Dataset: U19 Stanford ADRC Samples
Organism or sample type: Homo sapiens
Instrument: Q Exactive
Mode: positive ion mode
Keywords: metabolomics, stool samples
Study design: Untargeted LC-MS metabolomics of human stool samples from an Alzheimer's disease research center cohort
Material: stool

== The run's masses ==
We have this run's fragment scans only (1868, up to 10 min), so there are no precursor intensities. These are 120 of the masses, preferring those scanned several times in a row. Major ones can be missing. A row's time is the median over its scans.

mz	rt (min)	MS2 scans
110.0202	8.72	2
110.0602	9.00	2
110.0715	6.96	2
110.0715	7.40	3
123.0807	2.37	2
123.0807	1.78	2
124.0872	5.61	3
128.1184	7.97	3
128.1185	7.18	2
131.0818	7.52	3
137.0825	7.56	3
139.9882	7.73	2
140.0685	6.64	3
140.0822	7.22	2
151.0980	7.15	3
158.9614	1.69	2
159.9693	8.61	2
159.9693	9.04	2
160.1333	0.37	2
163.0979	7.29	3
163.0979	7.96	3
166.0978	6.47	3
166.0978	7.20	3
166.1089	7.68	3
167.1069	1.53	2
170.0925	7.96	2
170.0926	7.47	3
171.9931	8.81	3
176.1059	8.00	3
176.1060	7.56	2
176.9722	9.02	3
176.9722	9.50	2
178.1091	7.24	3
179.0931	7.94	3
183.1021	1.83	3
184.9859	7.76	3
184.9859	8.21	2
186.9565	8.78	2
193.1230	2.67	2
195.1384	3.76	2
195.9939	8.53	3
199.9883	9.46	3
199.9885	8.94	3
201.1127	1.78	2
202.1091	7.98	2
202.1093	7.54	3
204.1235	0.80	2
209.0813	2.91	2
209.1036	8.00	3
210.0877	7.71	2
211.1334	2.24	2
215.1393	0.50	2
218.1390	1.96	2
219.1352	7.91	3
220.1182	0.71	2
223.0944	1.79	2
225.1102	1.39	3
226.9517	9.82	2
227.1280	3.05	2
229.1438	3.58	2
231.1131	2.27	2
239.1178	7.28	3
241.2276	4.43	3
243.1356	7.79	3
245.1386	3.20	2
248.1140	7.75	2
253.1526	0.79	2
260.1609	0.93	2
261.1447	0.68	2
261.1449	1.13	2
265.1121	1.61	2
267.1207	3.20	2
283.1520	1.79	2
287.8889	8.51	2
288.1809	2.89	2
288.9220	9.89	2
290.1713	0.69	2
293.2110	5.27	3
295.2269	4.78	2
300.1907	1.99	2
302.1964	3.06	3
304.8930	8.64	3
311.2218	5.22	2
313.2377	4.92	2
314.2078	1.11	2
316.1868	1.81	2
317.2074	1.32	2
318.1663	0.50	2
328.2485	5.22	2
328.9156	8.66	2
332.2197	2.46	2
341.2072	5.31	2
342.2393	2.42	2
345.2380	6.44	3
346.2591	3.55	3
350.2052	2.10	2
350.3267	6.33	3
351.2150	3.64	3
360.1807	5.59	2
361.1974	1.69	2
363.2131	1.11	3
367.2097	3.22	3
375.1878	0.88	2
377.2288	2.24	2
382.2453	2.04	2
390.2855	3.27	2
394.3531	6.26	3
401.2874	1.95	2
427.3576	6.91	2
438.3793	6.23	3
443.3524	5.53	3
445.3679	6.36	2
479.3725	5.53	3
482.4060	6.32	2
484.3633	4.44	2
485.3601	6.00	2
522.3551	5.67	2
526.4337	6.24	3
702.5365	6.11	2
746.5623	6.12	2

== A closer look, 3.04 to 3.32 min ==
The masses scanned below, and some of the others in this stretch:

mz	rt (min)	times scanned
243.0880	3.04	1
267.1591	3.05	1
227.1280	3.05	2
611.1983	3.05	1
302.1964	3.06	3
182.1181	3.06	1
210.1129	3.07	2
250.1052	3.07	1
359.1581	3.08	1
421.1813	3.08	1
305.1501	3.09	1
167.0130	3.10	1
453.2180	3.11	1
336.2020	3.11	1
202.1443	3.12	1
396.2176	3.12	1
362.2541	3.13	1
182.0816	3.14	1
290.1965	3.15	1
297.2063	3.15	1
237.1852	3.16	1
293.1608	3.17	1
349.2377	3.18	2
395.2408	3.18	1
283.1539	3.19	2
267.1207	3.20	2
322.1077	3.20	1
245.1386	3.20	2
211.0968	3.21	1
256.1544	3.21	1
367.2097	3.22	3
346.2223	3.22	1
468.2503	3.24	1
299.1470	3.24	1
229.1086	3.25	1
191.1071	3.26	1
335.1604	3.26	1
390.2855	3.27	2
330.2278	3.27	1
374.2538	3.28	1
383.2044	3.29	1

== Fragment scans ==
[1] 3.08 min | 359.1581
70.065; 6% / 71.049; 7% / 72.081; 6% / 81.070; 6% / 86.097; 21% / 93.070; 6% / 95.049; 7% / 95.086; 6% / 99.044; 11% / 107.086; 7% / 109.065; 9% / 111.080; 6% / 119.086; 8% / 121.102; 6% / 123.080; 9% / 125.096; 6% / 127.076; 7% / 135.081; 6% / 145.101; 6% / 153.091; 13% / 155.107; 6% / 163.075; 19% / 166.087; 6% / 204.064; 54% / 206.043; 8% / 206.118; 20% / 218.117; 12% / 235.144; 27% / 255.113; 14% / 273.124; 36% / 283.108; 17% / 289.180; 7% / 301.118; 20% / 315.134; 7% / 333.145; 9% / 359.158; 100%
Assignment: Best ion formula, uncertain: C17H24N2NaO5+. This ion alone may not settle the call.
Assigned peaks:
- 70.065 = C4H8N+
- 71.049 = C4H7O+
- 72.081 = C4H10N+
- 81.070 = C6H9+
- 86.097 = C5H12N+
- 93.070 = C7H9+
- 95.049 = C6H7O+
- 95.086 = C7H11+
- 99.044 = C5H7O2+
- 107.086 = C8H11+
- 109.065 = C7H9O+
- 111.080 = C7H11O+
- 119.086 = C9H11+
- 121.102 = C9H13+
- 123.080 = C8H11O+
- 125.096 = C8H13O+
- 127.076 = C7H11O2+
- 135.081 = C9H11O+
- 145.101 = C11H13+
- 153.091 = C9H13O2+
- 155.107 = C9H15O2+
- 163.075 = C10H11O2+ loss of C7H13N2NaO3
- 166.087 = C9H12NO2+ loss of C8H12NNaO3
- 204.064 = C9H11NNaO3+ loss of C8H13NO2
- 206.043 = C8H9NNaO4+ loss of C9H15NO
- 206.118 = C12H16NO2+ loss of C5H8NNaO3
- 218.117 = C13H16NO2+ loss of C4H8NNaO3
- 235.144 = C13H19N2O2+ loss of C4H5NaO3
- 255.113 = C15H15N2O2+
- 273.124 = C15H17N2O3+
- 359.158 = precursor

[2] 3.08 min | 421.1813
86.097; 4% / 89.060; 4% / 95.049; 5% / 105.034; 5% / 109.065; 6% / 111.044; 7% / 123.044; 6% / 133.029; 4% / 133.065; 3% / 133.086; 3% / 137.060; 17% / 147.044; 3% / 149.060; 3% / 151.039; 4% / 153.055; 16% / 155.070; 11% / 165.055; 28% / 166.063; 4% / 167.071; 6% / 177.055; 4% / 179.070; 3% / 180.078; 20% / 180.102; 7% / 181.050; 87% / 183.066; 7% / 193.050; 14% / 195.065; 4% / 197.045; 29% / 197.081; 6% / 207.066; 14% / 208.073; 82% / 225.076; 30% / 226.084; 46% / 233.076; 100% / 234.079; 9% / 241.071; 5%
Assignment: Low-mass fragments fit 155.070 C8H11O3+, 153.055 C8H9O3+, 137.060 C8H9O2+, 123.044 C7H7O2+, 111.044 C6H7O2+, 109.065 C7H9O+. No confident formula. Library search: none.

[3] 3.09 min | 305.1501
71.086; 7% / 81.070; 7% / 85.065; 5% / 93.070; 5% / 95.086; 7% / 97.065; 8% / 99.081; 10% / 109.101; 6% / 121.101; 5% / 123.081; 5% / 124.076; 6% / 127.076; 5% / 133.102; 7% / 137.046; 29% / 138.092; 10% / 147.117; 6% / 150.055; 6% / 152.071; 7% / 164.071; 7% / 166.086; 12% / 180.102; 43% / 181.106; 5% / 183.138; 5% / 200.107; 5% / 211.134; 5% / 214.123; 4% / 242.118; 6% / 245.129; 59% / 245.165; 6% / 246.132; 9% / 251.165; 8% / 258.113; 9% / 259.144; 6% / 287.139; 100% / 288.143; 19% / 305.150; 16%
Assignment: Ion C16H21N2O4+, likely [M+H]+ of C16H20N2O4; structure open.
Assigned peaks:
- 71.086 = C5H11+
- 81.070 = C6H9+
- 85.065 = C5H9O+
- 93.070 = C7H9+
- 95.086 = C7H11+
- 97.065 = C6H9O+
- 99.081 = C6H11O+
- 109.101 = C8H13+ loss of C8H8N2O4
- 121.101 = C9H13+ loss of C7H8N2O4
- 123.081 = C8H11O+ loss of C8H10N2O3
- 124.076 = C7H10NO+ loss of C9H11NO3
- 127.076 = C7H11O2+ loss of C9H10N2O2
- 133.102 = C10H13+ loss of C6H8N2O4
- 138.092 = C8H12NO+ loss of C8H9NO3
- 147.117 = C11H15+ loss of C5H6N2O4
- 150.055 = C8H8NO2+ loss of C8H13NO2
- 152.071 = C8H10NO2+ loss of C8H11NO2
- 164.071 = C9H10NO2+ loss of C7H11NO2
- 166.086 = C9H12NO2+ loss of C7H9NO2
- 180.102 = C10H14NO2+ loss of C6H7NO2
- 200.107 = C13H14NO+ loss of C3H7NO3
- 211.134 = C12H19O3+ loss of C4H2N2O
- 214.123 = C14H16NO+ loss of C2H5NO3
- 242.118 = C15H16NO2+ loss of CH5NO2
- 245.129 = C14H17N2O2+ loss of C2H4O2
- 258.113 = C15H16NO3+ loss of CH5NO
- 259.144 = C15H19N2O2+ loss of CH2O2
- 287.139 = C16H19N2O3+ loss of H2O
- 305.150 = precursor
Ranked candidates for C16H20N2O4 [M+H]+:
- CCC1=C(C=C2NC(=O)C(CCC(=O)O)=C2C)NC(=O)C1C: 0.08
- CCC1C(=O)NC(C=C2NC(=O)C(CCC(=O)O)=C2C)=C1C: 0.08
- something else: 0.84

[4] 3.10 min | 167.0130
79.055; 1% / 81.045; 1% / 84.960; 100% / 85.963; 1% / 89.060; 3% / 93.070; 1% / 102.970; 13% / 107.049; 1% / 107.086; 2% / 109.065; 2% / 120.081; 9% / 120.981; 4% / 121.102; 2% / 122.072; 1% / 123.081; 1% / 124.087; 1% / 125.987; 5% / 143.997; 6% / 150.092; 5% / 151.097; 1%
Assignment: Likely inorganic or metal-containing ion.

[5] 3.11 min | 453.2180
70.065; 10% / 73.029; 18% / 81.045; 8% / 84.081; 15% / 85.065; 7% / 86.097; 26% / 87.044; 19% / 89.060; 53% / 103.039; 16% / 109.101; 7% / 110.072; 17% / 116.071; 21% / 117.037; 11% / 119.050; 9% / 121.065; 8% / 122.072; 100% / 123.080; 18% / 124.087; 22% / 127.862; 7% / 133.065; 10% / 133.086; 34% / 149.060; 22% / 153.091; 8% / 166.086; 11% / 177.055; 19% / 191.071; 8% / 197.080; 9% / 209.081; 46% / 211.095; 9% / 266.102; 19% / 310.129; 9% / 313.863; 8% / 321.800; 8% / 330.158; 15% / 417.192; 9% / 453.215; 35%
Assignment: Low-mass fragments fit 133.086 C6H13O3+, 124.087 C6H10N3+, 122.072 C6H8N3+, 121.065 C8H9O+, 116.071 C5H10NO2+, 110.072 C5H8N3+, 109.101 C8H13+, 103.039 C4H7O3+, 89.060 C4H9O2+, 87.044 C4H7O2+, 86.097 C5H12N+, 85.065 C5H9O+, 84.081 C5H10N+, 81.045 C4H5N2+, 73.029 C3H5O2+, 70.065 C4H8N+. No confident formula. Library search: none.

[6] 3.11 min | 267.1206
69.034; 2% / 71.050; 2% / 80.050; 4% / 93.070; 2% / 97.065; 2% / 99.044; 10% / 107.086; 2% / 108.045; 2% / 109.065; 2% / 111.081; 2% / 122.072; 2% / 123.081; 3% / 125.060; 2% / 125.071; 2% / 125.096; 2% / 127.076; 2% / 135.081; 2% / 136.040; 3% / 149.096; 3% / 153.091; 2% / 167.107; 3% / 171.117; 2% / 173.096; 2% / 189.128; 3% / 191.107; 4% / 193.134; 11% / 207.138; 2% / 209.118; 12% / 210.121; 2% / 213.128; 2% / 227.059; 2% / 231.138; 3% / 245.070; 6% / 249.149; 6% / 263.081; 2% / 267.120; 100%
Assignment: Ion C12H20NaO5+, likely [M+Na]+ of C12H20O5; structure open. A better scan would help confirm this.
Assigned peaks:
- 69.034 = C4H5O+ loss of C8H15NaO4
- 71.050 = C4H7O+ loss of C8H13NaO4
- 93.070 = C7H9+ loss of C5H11NaO5
- 97.065 = C6H9O+ loss of C6H11NaO4
- 99.044 = C5H7O2+ loss of C7H13NaO3
- 107.086 = C8H11+ loss of C4H9NaO5
- 109.065 = C7H9O+ loss of C5H11NaO4
- 111.081 = C7H11O+ loss of C5H9NaO4
- 123.081 = C8H11O+ loss of C4H9NaO4
- 125.060 = C7H9O2+ loss of C5H11NaO3
- 125.096 = C8H13O+ loss of C4H7NaO4
- 127.076 = C7H11O2+ loss of C5H9NaO3
- 135.081 = C9H11O+
- 149.096 = C10H13O+
- 153.091 = C9H13O2+ loss of C3H7NaO3
- 167.107 = C10H15O2+ loss of C2H5NaO3
- 173.096 = C12H13O+
- 191.107 = C12H15O2+
- 209.118 = C12H17O3+
- 267.120 = precursor

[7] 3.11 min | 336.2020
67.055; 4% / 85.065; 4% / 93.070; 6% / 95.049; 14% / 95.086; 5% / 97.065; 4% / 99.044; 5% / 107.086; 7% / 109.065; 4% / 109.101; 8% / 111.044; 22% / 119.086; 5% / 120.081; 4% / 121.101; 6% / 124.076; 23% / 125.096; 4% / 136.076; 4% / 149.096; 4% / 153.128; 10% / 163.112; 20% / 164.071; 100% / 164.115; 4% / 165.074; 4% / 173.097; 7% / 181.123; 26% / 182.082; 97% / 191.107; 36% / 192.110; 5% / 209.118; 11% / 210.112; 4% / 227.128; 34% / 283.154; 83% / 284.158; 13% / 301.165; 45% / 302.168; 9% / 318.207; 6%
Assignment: Composition C15H30NO7+; not identified further.
Assigned peaks:
- 67.055 = C5H7+
- 85.065 = C5H9O+
- 93.070 = C7H9+
- 95.049 = C6H7O+
- 95.086 = C7H11+
- 97.065 = C6H9O+
- 99.044 = C5H7O2+
- 107.086 = C8H11+
- 109.065 = C7H9O+
- 109.101 = C8H13+
- 111.044 = C6H7O2+
- 119.086 = C9H11+
- 121.101 = C9H13+
- 125.096 = C8H13O+
- 153.128 = C10H17O+ loss of C5H13NO6
- 163.112 = C11H15O+
- 164.071 = C9H10NO2+
- 173.097 = C12H13O+
- 181.123 = C11H17O2+
- 182.082 = C9H12NO3+
- 191.107 = C12H15O2+
- 209.118 = C12H17O3+
- 227.128 = C12H19O4+
- 283.154 = C15H23O5+ loss of 2 H2O + NH3
- 301.165 = C15H25O6+ loss of H2O + NH3

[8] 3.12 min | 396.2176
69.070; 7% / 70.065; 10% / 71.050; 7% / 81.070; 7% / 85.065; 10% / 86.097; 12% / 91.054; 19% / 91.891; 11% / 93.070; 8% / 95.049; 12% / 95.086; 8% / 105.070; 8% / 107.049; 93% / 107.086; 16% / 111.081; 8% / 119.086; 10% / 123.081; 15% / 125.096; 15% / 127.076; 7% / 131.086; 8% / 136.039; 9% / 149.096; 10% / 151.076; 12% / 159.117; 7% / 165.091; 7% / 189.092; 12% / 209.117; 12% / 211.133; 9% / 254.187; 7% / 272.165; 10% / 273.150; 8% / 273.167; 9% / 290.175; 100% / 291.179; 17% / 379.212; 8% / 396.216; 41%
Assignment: Best ion formula, uncertain: C24H30NO4+.
Assigned peaks:
- 69.070 = C5H9+
- 70.065 = C4H8N+
- 71.050 = C4H7O+
- 81.070 = C6H9+
- 85.065 = C5H9O+
- 86.097 = C5H12N+
- 91.054 = C7H7+
- 93.070 = C7H9+
- 95.049 = C6H7O+
- 95.086 = C7H11+
- 105.070 = C8H9+
- 107.049 = C7H7O+
- 107.086 = C8H11+
- 111.081 = C7H11O+
- 119.086 = C9H11+
- 123.081 = C8H11O+
- 125.096 = C8H13O+
- 127.076 = C7H11O2+
- 131.086 = C10H11+
- 136.039 = C7H6NO2+
- 149.096 = C10H13O+
- 151.076 = C9H11O2+
- 159.117 = C12H15+
- 165.091 = C10H13O2+
- 189.092 = C12H13O2+
- 209.117 = C12H17O3+ loss of C12H13NO
- 211.133 = C12H19O3+ loss of C12H11NO
- 272.165 = C17H22NO2+ loss of C7H8O2
- 290.175 = C17H24NO3+ loss of C7H6O
- 396.216 = precursor

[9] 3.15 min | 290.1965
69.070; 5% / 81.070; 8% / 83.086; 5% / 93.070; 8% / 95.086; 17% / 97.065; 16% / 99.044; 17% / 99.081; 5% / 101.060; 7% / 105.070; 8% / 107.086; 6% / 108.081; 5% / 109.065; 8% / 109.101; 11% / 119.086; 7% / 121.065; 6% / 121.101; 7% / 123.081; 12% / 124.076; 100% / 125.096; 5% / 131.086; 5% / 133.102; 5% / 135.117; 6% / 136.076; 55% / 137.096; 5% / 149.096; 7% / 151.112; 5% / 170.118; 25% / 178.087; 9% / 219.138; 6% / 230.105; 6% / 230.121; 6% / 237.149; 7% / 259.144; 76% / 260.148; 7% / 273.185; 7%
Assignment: Best ion formula, uncertain: C14H28NO5+.
Assigned peaks:
- 69.070 = C5H9+
- 81.070 = C6H9+
- 83.086 = C6H11+
- 93.070 = C7H9+
- 95.086 = C7H11+ loss of C7H17NO5
- 97.065 = C6H9O+ loss of C8H19NO4
- 99.044 = C5H7O2+ loss of C9H21NO3
- 99.081 = C6H11O+ loss of C8H17NO4
- 101.060 = C5H9O2+ loss of C9H19NO3
- 105.070 = C8H9+
- 107.086 = C8H11+
- 109.065 = C7H9O+
- 109.101 = C8H13+ loss of C6H15NO5
- 119.086 = C9H11+
- 121.065 = C8H9O+
- 121.101 = C9H13+
- 123.081 = C8H11O+
- 125.096 = C8H13O+ loss of C6H15NO4
- 131.086 = C10H11+
- 133.102 = C10H13+
- 135.117 = C10H15+
- 137.096 = C9H13O+
- 149.096 = C10H13O+
- 151.112 = C10H15O+
- 170.118 = C9H16NO2+ loss of C5H12O3
- 219.138 = C14H19O2+
- 237.149 = C14H21O3+ loss of 2 H2O + NH3

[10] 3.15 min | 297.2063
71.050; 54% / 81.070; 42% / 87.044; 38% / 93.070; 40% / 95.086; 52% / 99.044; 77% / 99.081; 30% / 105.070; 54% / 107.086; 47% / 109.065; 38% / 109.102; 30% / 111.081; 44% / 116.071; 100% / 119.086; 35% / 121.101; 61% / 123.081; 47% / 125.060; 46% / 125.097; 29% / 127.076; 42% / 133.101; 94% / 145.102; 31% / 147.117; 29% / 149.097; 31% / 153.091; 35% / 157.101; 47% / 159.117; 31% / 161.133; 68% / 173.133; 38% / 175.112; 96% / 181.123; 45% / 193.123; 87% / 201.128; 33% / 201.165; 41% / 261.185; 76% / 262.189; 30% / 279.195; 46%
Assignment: Ion C17H29O4+, likely [M+H]+ of C17H28O4; structure open.
Assigned peaks:
- 71.050 = C4H7O+
- 81.070 = C6H9+
- 87.044 = C4H7O2+
- 93.070 = C7H9+
- 95.086 = C7H11+
- 99.044 = C5H7O2+ loss of C12H22O2
- 99.081 = C6H11O+ loss of C11H18O3
- 105.070 = C8H9+ loss of C9H20O4
- 107.086 = C8H11+ loss of C9H18O4
- 109.065 = C7H9O+ loss of C10H20O3
- 109.102 = C8H13+ loss of C9H16O4
- 111.081 = C7H11O+ loss of C10H18O3
- 119.086 = C9H11+ loss of C8H18O4
- 121.101 = C9H13+ loss of C8H16O4
- 123.081 = C8H11O+ loss of C9H18O3
- 125.060 = C7H9O2+ loss of C10H20O2
- 125.097 = C8H13O+ loss of C9H16O3
- 127.076 = C7H11O2+ loss of C10H18O2
- 133.101 = C10H13+ loss of C7H16O4
- 145.102 = C11H13+
- 147.117 = C11H15+ loss of C6H14O4
- 149.097 = C10H13O+ loss of C7H16O3
- 153.091 = C9H13O2+ loss of C8H16O2
- 157.101 = C12H13+
- 159.117 = C12H15+
- 161.133 = C12H17+ loss of C5H12O4
- 181.123 = C11H17O2+ loss of C6H12O2
- 193.123 = C12H17O2+ loss of C5H12O2
- 201.128 = C14H17O+
- 201.165 = C15H21+
- 261.185 = C17H25O2+ loss of 2 H2O
Ranked candidates for C17H28O4 [M+H]+:
- Albocycline K3, CC1=CC=CC(C)(O)CCC(=O)OC(C)C(C)CCC1O: 0.11
- 2,3-dihydrocineromycin B, CC1=CCCC(C)C(C)OC(=O)CCC(C)(O)C=CC1O: 0.07
- something else: 0.82

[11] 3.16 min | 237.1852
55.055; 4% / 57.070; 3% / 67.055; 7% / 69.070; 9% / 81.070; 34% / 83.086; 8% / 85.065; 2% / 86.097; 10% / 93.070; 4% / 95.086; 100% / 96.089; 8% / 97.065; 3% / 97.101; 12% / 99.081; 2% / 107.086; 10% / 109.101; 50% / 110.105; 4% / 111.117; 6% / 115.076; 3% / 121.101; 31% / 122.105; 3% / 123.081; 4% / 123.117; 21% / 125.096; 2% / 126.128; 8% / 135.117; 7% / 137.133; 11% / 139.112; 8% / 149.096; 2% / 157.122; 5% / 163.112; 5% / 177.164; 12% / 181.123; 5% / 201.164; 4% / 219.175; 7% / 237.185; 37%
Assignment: Precursor loses C2H4O2 to 177.164. Low-mass fragments fit 163.112 C11H15O+, 157.122 C9H17O2+, 139.112 C9H15O+, 137.133 C10H17+, 135.117 C10H15+, 123.117 C9H15+, 121.101 C9H13+, 111.117 C8H15+, 109.101 C8H13+, 107.086 C8H11+, 97.101 C7H13+, 95.086 C7H11+, 86.097 C5H12N+, 83.086 C6H11+, 81.070 C6H9+, 69.070 C5H9+, 67.055 C5H7+. No confident formula. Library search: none.

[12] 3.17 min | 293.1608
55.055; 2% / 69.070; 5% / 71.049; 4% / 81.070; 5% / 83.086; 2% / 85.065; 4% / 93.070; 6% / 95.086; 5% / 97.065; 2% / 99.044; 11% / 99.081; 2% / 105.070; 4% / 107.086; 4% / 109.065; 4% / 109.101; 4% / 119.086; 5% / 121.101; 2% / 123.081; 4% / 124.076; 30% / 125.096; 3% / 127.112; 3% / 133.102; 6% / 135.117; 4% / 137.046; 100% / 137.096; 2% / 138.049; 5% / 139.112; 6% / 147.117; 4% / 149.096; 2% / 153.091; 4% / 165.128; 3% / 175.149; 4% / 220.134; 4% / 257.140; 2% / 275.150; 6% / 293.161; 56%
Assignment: Candidate ion formulas, none certain: C14H21N4O3+, score 0.87. The first would be C14H20N4O3 as [M+H]+. Assuming C14H21N4O3+: fragments: 275.150 C14H19N4O2+, 220.134 C13H18NO2+, 147.117 C11H15+, 139.112 C9H15O+, 137.046 C5H5N4O+, 133.102 C10H13+, 124.076 C7H10NO+, 123.081 C8H11O+, 119.086 C9H11+, 109.065 C7H9O+, 99.044 C5H7O2+, 95.086 C7H11+, 93.070 C7H9+, 81.070 C6H9+, 69.070 C5H9+. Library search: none.

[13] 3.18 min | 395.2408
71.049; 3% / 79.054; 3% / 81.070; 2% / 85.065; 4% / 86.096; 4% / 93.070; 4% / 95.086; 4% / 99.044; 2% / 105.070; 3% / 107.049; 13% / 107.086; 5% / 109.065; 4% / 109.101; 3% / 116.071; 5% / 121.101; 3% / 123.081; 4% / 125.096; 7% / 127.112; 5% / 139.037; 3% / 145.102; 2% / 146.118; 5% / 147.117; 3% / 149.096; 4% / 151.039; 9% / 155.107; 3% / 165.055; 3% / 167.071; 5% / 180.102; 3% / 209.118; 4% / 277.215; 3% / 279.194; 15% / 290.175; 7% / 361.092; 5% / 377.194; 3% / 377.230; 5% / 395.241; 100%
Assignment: Precursor loses H2O to 377.230. Low-mass fragments fit 167.071 C9H11O3+, 155.107 C9H15O2+, 149.096 C10H13O+, 147.117 C11H15+, 146.118 C7H16NO2+, 145.102 C11H13+, 127.112 C8H15O+, 125.096 C8H13O+, 123.081 C8H11O+, 121.101 C9H13+, 116.071 C5H10NO2+, 109.101 C8H13+, 109.065 C7H9O+, 107.086 C8H11+, 107.049 C7H7O+, 105.070 C8H9+, 99.044 C5H7O2+, 95.086 C7H11+, 93.070 C7H9+, 86.096 C5H12N+, 85.065 C5H9O+, 81.070 C6H9+, 79.054 C6H7+, 71.049 C4H7O+. No confident formula. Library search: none.

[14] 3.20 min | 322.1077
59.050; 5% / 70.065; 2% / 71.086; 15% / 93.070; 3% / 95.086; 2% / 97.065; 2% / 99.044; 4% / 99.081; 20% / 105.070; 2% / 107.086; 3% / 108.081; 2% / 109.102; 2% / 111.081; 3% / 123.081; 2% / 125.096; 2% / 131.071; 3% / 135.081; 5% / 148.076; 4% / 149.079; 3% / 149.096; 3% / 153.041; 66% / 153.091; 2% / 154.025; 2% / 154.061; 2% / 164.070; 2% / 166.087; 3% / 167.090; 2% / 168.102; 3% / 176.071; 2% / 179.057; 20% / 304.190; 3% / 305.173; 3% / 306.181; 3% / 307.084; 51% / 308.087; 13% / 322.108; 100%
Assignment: Low-mass fragments fit 135.081 C9H11O+, 107.086 C8H11+, 99.081 C6H11O+, 99.044 C5H7O2+, 71.086 C5H11+, 59.050 C3H7O+. No confident formula. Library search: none.

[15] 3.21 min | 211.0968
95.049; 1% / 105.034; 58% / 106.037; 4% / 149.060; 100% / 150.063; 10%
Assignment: [M+H]+ of C11H14O4; a weak lead is 2-(2-Hydroxyethoxy)ethyl benzoate, O=C(OCCOCCO)c1ccccc1 or something close to it. Class: Benzene and substituted derivatives.
Assigned peaks:
- 105.034 = C7H5O+ loss of C4H10O3
- 149.060 = C9H9O2+ loss of C2H6O2
Ranked candidates for C11H14O4 [M+H]+:
- 2-(2-Hydroxyethoxy)ethyl benzoate, O=C(OCCOCCO)c1ccccc1: 0.44
- something else: 0.56

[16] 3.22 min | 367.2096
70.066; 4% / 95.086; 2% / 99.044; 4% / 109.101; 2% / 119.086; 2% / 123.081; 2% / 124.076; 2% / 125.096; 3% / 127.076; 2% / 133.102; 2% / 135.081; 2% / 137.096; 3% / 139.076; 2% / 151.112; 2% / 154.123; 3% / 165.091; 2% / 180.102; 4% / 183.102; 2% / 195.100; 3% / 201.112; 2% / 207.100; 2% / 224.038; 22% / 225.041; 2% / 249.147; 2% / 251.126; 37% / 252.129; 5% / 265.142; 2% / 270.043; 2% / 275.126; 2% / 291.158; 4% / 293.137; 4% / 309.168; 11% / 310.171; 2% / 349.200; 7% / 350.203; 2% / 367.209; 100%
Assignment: Likely magnesium adduct ion: MgC16H36O5Cl+.

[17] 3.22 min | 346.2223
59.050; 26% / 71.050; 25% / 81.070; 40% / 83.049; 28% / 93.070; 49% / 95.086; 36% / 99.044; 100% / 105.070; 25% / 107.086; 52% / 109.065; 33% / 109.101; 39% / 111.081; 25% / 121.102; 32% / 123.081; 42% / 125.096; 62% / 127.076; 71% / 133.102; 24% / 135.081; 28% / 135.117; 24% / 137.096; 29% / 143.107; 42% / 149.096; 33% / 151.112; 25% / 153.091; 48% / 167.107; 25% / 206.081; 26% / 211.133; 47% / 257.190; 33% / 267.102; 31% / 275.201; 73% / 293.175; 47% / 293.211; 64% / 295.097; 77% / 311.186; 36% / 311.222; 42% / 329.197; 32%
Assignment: Ion C17H32NO6+, likely [M+NH4]+ of C17H28O6; structure open.
Assigned peaks:
- 59.050 = C3H7O+
- 71.050 = C4H7O+
- 81.070 = C6H9+
- 83.049 = C5H7O+
- 93.070 = C7H9+
- 95.086 = C7H11+
- 99.044 = C5H7O2+
- 105.070 = C8H9+
- 107.086 = C8H11+
- 109.065 = C7H9O+
- 109.101 = C8H13+
- 111.081 = C7H11O+
- 121.102 = C9H13+
- 123.081 = C8H11O+
- 125.096 = C8H13O+
- 127.076 = C7H11O2+
- 133.102 = C10H13+
- 135.081 = C9H11O+
- 135.117 = C10H15+
- 137.096 = C9H13O+
- 143.107 = C8H15O2+
- 149.096 = C10H13O+
- 151.112 = C10H15O+ loss of C7H17NO5
- 153.091 = C9H13O2+ loss of C8H19NO4
- 167.107 = C10H15O2+ loss of C7H17NO4
- 211.133 = C12H19O3+ loss of C5H13NO3
- 293.175 = C17H25O4+ loss of 2 H2O + NH3
- 311.186 = C17H27O5+ loss of H2O + NH3
- 329.197 = C17H29O6+ loss of NH3

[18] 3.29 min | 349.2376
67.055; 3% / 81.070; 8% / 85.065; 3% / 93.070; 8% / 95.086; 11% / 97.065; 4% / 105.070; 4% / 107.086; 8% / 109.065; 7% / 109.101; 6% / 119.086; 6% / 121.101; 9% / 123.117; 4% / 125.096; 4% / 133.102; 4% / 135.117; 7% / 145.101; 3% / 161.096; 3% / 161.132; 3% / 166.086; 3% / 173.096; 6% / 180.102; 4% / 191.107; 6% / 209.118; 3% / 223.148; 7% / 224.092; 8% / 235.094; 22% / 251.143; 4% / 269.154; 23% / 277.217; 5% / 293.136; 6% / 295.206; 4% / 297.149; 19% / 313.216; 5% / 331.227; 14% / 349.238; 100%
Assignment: Composition C21H33O4+; not identified further.
Assigned peaks:
- 67.055 = C5H7+
- 81.070 = C6H9+
- 85.065 = C5H9O+
- 93.070 = C7H9+
- 95.086 = C7H11+
- 97.065 = C6H9O+
- 105.070 = C8H9+
- 107.086 = C8H11+
- 109.065 = C7H9O+
- 109.101 = C8H13+
- 119.086 = C9H11+
- 121.101 = C9H13+
- 123.117 = C9H15+
- 125.096 = C8H13O+
- 133.102 = C10H13+
- 135.117 = C10H15+
- 145.101 = C11H13+
- 161.096 = C11H13O+ loss of C10H20O3
- 161.132 = C12H17+ loss of C9H16O4
- 173.096 = C12H13O+ loss of C9H20O3
- 191.107 = C12H15O2+ loss of C9H18O2
- 209.118 = C12H17O3+ loss of C9H16O
- 251.143 = C18H19O+
- 269.154 = C18H21O2+
- 277.217 = C18H29O2+ loss of C3H4O2
- 295.206 = C21H27O+ loss of 3 H2O
- 331.227 = C21H31O3+ loss of H2O
- 349.238 = precursor
Ranked candidates for C21H32O4 [M+H]+:
- CC(O)C1CCC2C3=CC(=O)C4CC(O)C(O)CC4(C)C3CCC21C: 0.08
- Protomycinolide IV, CCC1OC(=O)C=CC(C)C(O)C(C)CC(C)C(=O)C=CC=CC1C: 0.04
- Alfadolone, CC12CC(=O)C3C(CCC4CC(O)CCC43C)C1CCC2C(=O)CO: 0.04
- something else: 0.84

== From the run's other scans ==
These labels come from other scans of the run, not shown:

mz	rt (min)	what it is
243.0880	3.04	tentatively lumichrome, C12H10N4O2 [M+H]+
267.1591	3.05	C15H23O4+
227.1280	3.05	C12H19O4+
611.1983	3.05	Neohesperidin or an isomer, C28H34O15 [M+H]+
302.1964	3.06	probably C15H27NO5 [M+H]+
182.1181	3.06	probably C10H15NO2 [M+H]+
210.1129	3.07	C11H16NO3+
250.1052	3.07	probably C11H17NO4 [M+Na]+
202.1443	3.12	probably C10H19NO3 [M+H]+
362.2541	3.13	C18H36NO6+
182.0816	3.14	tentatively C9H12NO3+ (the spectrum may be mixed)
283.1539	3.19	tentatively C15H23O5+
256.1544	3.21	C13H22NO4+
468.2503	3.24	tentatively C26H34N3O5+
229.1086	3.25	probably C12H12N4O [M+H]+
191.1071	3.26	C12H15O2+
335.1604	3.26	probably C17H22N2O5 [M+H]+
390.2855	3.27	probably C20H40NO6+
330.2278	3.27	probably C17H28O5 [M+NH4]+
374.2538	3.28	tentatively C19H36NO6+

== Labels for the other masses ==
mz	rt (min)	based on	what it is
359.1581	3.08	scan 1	tentatively C17H24N2NaO5+
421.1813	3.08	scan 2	unlabelled
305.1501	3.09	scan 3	probably C16H20N2O4 [M+H]+
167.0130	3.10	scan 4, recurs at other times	probably an inorganic or metal-containing ion (perhaps background, or a peak's tail)
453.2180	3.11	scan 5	unlabelled
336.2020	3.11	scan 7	C15H30NO7+
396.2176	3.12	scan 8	tentatively C24H30NO4+
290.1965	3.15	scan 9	tentatively C14H28NO5+
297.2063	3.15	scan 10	probably C17H28O4 [M+H]+
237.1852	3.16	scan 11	unlabelled
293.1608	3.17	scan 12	unlabelled
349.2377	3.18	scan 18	C21H33O4+
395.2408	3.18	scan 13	unlabelled
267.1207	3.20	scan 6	probably C12H20O5 [M+Na]+
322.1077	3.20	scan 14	unlabelled
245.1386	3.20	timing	probably [M+H]+ of the molecule that gives 267.1207 (C12H20O5)
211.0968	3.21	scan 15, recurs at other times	tentatively 2-(2-Hydroxyethoxy)ethyl benzoate or an isomer, C11H14O4 [M+H]+, usually a lab contaminant (perhaps background, or a peak's tail)
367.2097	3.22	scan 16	probably a magnesium adduct ion
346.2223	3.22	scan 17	probably C17H28O6 [M+NH4]+
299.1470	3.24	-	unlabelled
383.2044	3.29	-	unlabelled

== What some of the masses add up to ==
- At 3.20 min, 2 masses probably come from one molecule, C12H20O5: 267.1207 [M+Na]+ and 245.1386 [M+H]+.